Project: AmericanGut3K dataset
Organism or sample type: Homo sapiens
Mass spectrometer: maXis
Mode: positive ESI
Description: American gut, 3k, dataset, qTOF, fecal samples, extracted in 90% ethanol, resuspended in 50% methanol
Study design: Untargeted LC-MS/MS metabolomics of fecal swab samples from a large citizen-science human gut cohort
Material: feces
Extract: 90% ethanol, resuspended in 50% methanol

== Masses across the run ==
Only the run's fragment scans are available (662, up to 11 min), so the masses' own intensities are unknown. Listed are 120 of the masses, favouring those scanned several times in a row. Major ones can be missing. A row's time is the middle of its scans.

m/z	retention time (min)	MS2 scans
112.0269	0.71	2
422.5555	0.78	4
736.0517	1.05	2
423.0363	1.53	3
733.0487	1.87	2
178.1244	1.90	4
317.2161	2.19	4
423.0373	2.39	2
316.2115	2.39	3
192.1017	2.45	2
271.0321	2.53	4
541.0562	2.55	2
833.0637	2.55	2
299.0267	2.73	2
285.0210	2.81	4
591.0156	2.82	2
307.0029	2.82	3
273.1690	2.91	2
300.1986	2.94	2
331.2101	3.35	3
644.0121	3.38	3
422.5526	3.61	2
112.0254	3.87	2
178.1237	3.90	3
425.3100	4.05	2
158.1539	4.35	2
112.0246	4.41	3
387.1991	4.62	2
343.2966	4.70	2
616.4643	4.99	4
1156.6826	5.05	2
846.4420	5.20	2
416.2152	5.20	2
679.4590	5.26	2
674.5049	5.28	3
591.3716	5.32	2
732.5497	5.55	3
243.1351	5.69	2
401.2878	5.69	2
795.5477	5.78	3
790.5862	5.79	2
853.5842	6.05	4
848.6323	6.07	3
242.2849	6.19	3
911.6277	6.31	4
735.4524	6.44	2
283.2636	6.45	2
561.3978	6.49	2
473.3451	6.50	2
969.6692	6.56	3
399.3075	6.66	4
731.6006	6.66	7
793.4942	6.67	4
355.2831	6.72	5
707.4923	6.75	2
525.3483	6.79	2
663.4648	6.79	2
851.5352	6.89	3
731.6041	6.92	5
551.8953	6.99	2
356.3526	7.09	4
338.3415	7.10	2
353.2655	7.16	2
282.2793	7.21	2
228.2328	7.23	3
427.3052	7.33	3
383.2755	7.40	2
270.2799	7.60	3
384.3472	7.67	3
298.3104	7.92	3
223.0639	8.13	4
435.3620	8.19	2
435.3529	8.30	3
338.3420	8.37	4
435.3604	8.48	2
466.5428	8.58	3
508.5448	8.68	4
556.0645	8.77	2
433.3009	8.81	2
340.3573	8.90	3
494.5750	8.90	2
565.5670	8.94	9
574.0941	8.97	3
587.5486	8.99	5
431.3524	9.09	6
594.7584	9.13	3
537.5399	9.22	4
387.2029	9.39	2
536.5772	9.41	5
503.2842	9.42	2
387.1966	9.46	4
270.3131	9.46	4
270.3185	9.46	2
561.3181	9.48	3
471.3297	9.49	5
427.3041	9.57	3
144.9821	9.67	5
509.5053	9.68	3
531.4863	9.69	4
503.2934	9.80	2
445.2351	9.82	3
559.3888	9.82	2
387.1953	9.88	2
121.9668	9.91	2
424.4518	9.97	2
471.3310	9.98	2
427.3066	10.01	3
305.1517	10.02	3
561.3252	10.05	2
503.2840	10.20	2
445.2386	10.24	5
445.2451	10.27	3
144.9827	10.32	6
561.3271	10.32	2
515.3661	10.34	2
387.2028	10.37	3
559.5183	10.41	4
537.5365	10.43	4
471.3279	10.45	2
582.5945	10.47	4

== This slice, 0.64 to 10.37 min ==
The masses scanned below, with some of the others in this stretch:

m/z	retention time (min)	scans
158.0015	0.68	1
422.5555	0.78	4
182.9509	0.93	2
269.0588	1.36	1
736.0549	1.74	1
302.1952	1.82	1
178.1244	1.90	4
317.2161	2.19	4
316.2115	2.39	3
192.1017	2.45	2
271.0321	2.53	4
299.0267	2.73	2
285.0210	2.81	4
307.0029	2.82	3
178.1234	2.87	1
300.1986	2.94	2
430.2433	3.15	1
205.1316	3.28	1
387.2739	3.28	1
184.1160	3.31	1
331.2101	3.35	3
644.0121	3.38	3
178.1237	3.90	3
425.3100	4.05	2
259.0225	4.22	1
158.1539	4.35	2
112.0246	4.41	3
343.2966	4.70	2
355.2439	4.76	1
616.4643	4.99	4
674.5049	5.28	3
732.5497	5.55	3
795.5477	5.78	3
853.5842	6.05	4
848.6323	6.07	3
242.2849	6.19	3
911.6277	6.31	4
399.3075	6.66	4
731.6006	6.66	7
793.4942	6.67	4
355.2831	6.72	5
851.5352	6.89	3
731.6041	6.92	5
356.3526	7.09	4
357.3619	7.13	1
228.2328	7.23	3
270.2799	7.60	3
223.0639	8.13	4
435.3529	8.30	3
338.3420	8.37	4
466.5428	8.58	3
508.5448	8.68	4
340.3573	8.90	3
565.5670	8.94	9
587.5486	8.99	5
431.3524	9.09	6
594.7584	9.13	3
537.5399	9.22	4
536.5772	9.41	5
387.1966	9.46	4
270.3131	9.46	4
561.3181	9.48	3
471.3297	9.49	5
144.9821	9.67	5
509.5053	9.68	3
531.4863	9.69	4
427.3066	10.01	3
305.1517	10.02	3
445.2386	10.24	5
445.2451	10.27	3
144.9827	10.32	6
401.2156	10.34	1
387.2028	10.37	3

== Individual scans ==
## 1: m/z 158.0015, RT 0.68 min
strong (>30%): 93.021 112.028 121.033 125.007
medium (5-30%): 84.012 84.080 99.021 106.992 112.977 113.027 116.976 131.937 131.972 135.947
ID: Likely inorganic or metal-containing ion. A better scan would help confirm this.

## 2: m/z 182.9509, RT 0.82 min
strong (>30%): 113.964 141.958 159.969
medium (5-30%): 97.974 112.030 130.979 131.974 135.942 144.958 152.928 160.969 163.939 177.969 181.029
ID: Likely inorganic or metal-containing ion.

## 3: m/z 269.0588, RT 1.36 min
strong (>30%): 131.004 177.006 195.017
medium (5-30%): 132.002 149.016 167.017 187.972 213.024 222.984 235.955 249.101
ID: Likely metal adduct ion.

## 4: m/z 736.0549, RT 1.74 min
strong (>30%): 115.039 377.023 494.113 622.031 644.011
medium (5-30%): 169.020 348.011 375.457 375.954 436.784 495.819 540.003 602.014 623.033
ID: Small ions: 115.039 C5H7O3+.

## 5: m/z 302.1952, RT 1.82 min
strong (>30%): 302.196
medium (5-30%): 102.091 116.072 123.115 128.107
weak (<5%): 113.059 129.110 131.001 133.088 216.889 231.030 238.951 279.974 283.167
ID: Best ion formula, uncertain: C15H28NO5+. A better scan would help confirm this.

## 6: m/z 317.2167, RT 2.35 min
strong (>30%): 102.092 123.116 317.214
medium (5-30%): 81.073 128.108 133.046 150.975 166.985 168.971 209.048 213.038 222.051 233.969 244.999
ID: Small ions: 102.092 C5H12NO+.

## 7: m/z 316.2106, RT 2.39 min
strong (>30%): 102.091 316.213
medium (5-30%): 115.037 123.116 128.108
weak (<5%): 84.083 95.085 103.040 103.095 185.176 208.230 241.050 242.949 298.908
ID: Best ion formula, uncertain: C16H30NO5+.
Structure candidates for C16H29NO5 [M+H]+, most likely first: 38% COC(=O)CCC(=O)OCCN1C(C)(C)CC(O)CC1(C)C; 62% not listed
Peak assignments: 95.085 C7H11+; 102.091 C5H12NO+; 123.116 C9H15+ (C7H15NO5 lost); 316.213 precursor

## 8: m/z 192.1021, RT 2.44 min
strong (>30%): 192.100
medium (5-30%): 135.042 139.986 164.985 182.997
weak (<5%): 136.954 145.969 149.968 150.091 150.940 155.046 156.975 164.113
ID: Best ion formula, uncertain: C11H14NO2+.

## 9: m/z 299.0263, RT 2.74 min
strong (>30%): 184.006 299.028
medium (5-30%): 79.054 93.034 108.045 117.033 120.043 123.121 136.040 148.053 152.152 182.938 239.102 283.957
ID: Ion C10H11N4O3S2+, likely [M+H]+ of C10H10N4O3S2; structure open.
Structure candidates for C10H10N4O3S2 [M+H]+, most likely first: 11% Cc1nnc(NS(=O)(=O)c2ccc(NC=O)cc2)s1 (in silico); 10% 4-[(5-methyl-1,3,4-thiadiazol-2-yl)sulfamoyl]benzamide, Cc1nnc(NS(=O)(=O)c2ccc(C(N)=O)cc2)s1; 79% not listed
Peak assignments: 79.054 C6H7+; 93.034 C6H5O+; 117.033 C8H5O+ (C2H6N4O2S2 lost); 120.043 C5H4N4+•; 184.006 C7H6NO3S+ (C3H5N3S lost); 299.028 precursor

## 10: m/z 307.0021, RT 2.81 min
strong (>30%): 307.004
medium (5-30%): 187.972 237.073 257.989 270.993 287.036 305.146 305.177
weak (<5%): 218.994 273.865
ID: Ion formula C10H9ClN4NaO2S+; adduct and structure open. This ion alone may not settle the call.

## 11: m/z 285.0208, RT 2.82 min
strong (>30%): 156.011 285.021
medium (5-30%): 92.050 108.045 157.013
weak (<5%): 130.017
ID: Putatively Sulfachloropyridazine (C10H9ClN4O2S, [M+H]+): c1cc(S(=O)(=O)Nc2ccc(Cl)nn2)ccc1N The isomer Sulfaclozine (Nc1ccc(S(=O)(=O)Nc2cncc(Cl)n2)cc1) fits about as well.
Peak assignments: 92.050 C6H6N+ (C4H4ClN3O2S lost); 108.045 C6H6NO+ (C4H4ClN3OS lost); 130.017 C4H5ClN3+ (C6H5NO2S lost); 156.011 C6H6NO2S+ (C4H4ClN3 lost); 285.021 precursor

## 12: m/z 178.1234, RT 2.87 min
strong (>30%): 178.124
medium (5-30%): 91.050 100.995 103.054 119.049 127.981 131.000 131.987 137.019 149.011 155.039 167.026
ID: Neutral losses: C3H9N to 119.049. Small ions: 103.054 C8H7+.

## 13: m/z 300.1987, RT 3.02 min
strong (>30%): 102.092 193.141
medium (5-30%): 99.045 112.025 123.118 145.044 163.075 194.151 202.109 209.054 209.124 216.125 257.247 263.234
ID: Small ions: 123.118 C9H15+, 102.092 C5H12NO+, 99.045 C5H7O2+.

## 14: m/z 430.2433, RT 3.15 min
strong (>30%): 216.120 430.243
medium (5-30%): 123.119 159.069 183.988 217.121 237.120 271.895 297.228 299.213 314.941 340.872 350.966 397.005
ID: Best ion formula, uncertain: C21H36NO8+. A better scan would help confirm this.

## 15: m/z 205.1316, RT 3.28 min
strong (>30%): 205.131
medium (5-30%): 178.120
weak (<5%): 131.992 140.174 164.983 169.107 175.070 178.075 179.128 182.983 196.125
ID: Best ion formula, uncertain: C10H18N2NaO+.
Peak assignments: 178.120 C9H17NNaO+ (HCN lost); 205.131 precursor

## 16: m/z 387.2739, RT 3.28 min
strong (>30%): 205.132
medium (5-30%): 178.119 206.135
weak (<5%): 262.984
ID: Ion formula C20H36N4NaO2+; adduct and structure open. A better scan would help confirm this.
Peak assignments: 178.119 C9H17NNaO+; 205.132 C12H17N2O+ (C8H19N2NaO lost)

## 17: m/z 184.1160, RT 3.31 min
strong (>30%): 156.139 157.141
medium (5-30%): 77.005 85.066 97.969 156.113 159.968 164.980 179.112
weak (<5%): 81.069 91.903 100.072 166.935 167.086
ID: Likely inorganic or metal-containing ion. A better scan would help confirm this.

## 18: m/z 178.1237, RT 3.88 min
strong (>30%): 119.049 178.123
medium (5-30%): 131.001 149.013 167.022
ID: Best ion formula, uncertain: C11H16NO+. A better scan would help confirm this.

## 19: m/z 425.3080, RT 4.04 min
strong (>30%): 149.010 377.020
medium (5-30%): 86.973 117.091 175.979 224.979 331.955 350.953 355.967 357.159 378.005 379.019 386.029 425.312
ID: Best ion formula, uncertain: C21H45O8+. A better scan would help confirm this. Some main peaks are unassigned, so the spectrum may be mixed.

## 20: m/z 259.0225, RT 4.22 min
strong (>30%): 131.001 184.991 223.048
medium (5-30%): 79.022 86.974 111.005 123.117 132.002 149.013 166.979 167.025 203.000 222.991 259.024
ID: Likely metal adduct ion.

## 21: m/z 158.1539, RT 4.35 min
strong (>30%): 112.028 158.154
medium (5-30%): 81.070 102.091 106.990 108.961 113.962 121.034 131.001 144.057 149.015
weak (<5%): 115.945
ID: Best ion formula, uncertain: C9H20NO+.

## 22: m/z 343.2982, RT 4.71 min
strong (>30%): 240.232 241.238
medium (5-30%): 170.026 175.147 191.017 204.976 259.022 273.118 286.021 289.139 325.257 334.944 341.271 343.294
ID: Best ion formula, uncertain: C22H40NaO+. This ion alone may not settle the call. Some main peaks are unassigned, so the spectrum may be mixed.

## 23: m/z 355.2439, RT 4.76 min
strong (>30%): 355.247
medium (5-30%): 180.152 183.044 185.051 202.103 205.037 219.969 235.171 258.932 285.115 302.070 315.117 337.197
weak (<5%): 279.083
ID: Best ion formula, uncertain: C18H36NaO5+. This ion alone may not settle the call.

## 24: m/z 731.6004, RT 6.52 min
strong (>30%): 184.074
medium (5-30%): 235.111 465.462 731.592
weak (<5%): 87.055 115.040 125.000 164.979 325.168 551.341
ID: Best ion formula, uncertain: C41H84N2O6P+. A better scan would help confirm this.
Peak assignments: 87.055 C3H7N2O+; 125.000 C2H6O4P+; 184.074 C5H15NO4P+; 235.111 C17H15O+

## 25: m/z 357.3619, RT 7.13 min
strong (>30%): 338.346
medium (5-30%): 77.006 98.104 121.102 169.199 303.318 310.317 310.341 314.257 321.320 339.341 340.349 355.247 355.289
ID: Small ions: 121.102 C9H13+.

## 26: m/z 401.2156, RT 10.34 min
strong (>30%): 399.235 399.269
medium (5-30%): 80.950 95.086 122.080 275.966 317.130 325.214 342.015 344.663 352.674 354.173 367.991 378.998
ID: Small ions: 122.080 C4H12NO3+, 95.086 C7H11+.

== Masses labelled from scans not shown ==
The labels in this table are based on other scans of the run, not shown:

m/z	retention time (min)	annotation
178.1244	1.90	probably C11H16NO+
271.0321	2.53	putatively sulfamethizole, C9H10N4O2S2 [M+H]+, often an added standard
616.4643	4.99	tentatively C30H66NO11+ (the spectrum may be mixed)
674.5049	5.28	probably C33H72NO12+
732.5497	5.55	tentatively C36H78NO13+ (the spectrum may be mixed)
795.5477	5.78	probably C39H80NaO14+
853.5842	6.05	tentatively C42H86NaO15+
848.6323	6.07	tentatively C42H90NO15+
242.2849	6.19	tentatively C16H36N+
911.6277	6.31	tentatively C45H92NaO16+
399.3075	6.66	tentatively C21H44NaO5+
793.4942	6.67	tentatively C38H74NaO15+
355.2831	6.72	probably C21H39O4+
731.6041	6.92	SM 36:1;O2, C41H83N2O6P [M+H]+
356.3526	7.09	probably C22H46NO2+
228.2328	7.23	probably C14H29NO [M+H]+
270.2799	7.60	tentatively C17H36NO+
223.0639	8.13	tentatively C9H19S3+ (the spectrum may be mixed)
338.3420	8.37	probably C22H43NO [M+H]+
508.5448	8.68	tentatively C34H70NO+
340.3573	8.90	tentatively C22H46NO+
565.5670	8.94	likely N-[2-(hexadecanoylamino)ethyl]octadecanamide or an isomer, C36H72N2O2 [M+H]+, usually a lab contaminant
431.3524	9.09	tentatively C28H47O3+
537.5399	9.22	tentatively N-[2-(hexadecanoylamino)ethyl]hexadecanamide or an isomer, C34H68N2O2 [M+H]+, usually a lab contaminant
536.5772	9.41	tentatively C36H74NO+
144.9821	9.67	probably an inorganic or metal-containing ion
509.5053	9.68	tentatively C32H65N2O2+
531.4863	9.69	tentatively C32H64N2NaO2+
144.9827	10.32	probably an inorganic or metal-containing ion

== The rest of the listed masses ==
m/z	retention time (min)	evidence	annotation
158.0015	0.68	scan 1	probably an inorganic or metal-containing ion
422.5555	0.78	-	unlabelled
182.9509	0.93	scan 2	probably an inorganic or metal-containing ion
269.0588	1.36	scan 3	probably a metal adduct ion
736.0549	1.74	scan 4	unlabelled
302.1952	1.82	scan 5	tentatively C15H28NO5+
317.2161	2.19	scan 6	unlabelled
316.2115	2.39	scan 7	tentatively C16H30NO5+
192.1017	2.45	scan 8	tentatively C11H14NO2+
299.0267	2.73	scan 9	probably C10H10N4O3S2 [M+H]+
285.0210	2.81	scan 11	putatively Sulfachloropyridazine or an isomer, C10H9ClN4O2S [M+H]+, often an added standard
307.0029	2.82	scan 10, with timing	probably [M+Na]+ of the molecule that gives 285.0210 (putatively Sulfachloropyridazine or an isomer), often an added standard
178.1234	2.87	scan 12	unlabelled
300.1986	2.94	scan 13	unlabelled
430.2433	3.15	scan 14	tentatively C21H36NO8+
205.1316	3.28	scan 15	tentatively C10H18N2NaO+
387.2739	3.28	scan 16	probably C20H36N4NaO2+
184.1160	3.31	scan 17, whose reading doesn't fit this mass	unlabelled
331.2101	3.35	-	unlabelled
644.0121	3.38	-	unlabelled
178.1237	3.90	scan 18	tentatively C11H16NO+
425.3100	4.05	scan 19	tentatively C21H45O8+ (the spectrum may be mixed)
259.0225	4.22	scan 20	probably a metal adduct ion
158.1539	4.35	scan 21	tentatively C9H20NO+
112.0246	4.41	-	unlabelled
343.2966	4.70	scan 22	tentatively C22H40NaO+ (the spectrum may be mixed)
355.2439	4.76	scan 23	tentatively C18H36NaO5+
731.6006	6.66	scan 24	tentatively C41H84N2O6P+
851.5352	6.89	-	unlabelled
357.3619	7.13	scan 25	unlabelled
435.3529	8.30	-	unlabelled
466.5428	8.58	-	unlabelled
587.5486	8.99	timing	probably [M+Na]+ of the molecule that gives 565.5670 (likely N-[2-(hexadecanoylamino)ethyl]octadecanamide or an isomer), usually a lab contaminant
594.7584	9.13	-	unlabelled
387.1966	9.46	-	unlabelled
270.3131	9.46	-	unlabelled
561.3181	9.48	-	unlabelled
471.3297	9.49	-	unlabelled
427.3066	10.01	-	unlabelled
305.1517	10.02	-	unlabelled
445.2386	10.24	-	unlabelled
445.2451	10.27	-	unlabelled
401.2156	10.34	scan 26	unlabelled
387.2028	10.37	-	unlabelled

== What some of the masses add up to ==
- At 2.81 min, 2 masses probably come from one molecule, putatively Sulfachloropyridazine or an isomer (C10H9ClN4O2S), often an added standard: 285.0210 [M+H]+ and 307.0029 [M+Na]+.
- At 8.94 min, 2 masses probably come from one molecule, likely N-[2-(hexadecanoylamino)ethyl]octadecanamide or an isomer (C36H72N2O2), usually a lab contaminant: 565.5670 [M+H]+ and 587.5486 [M+Na]+.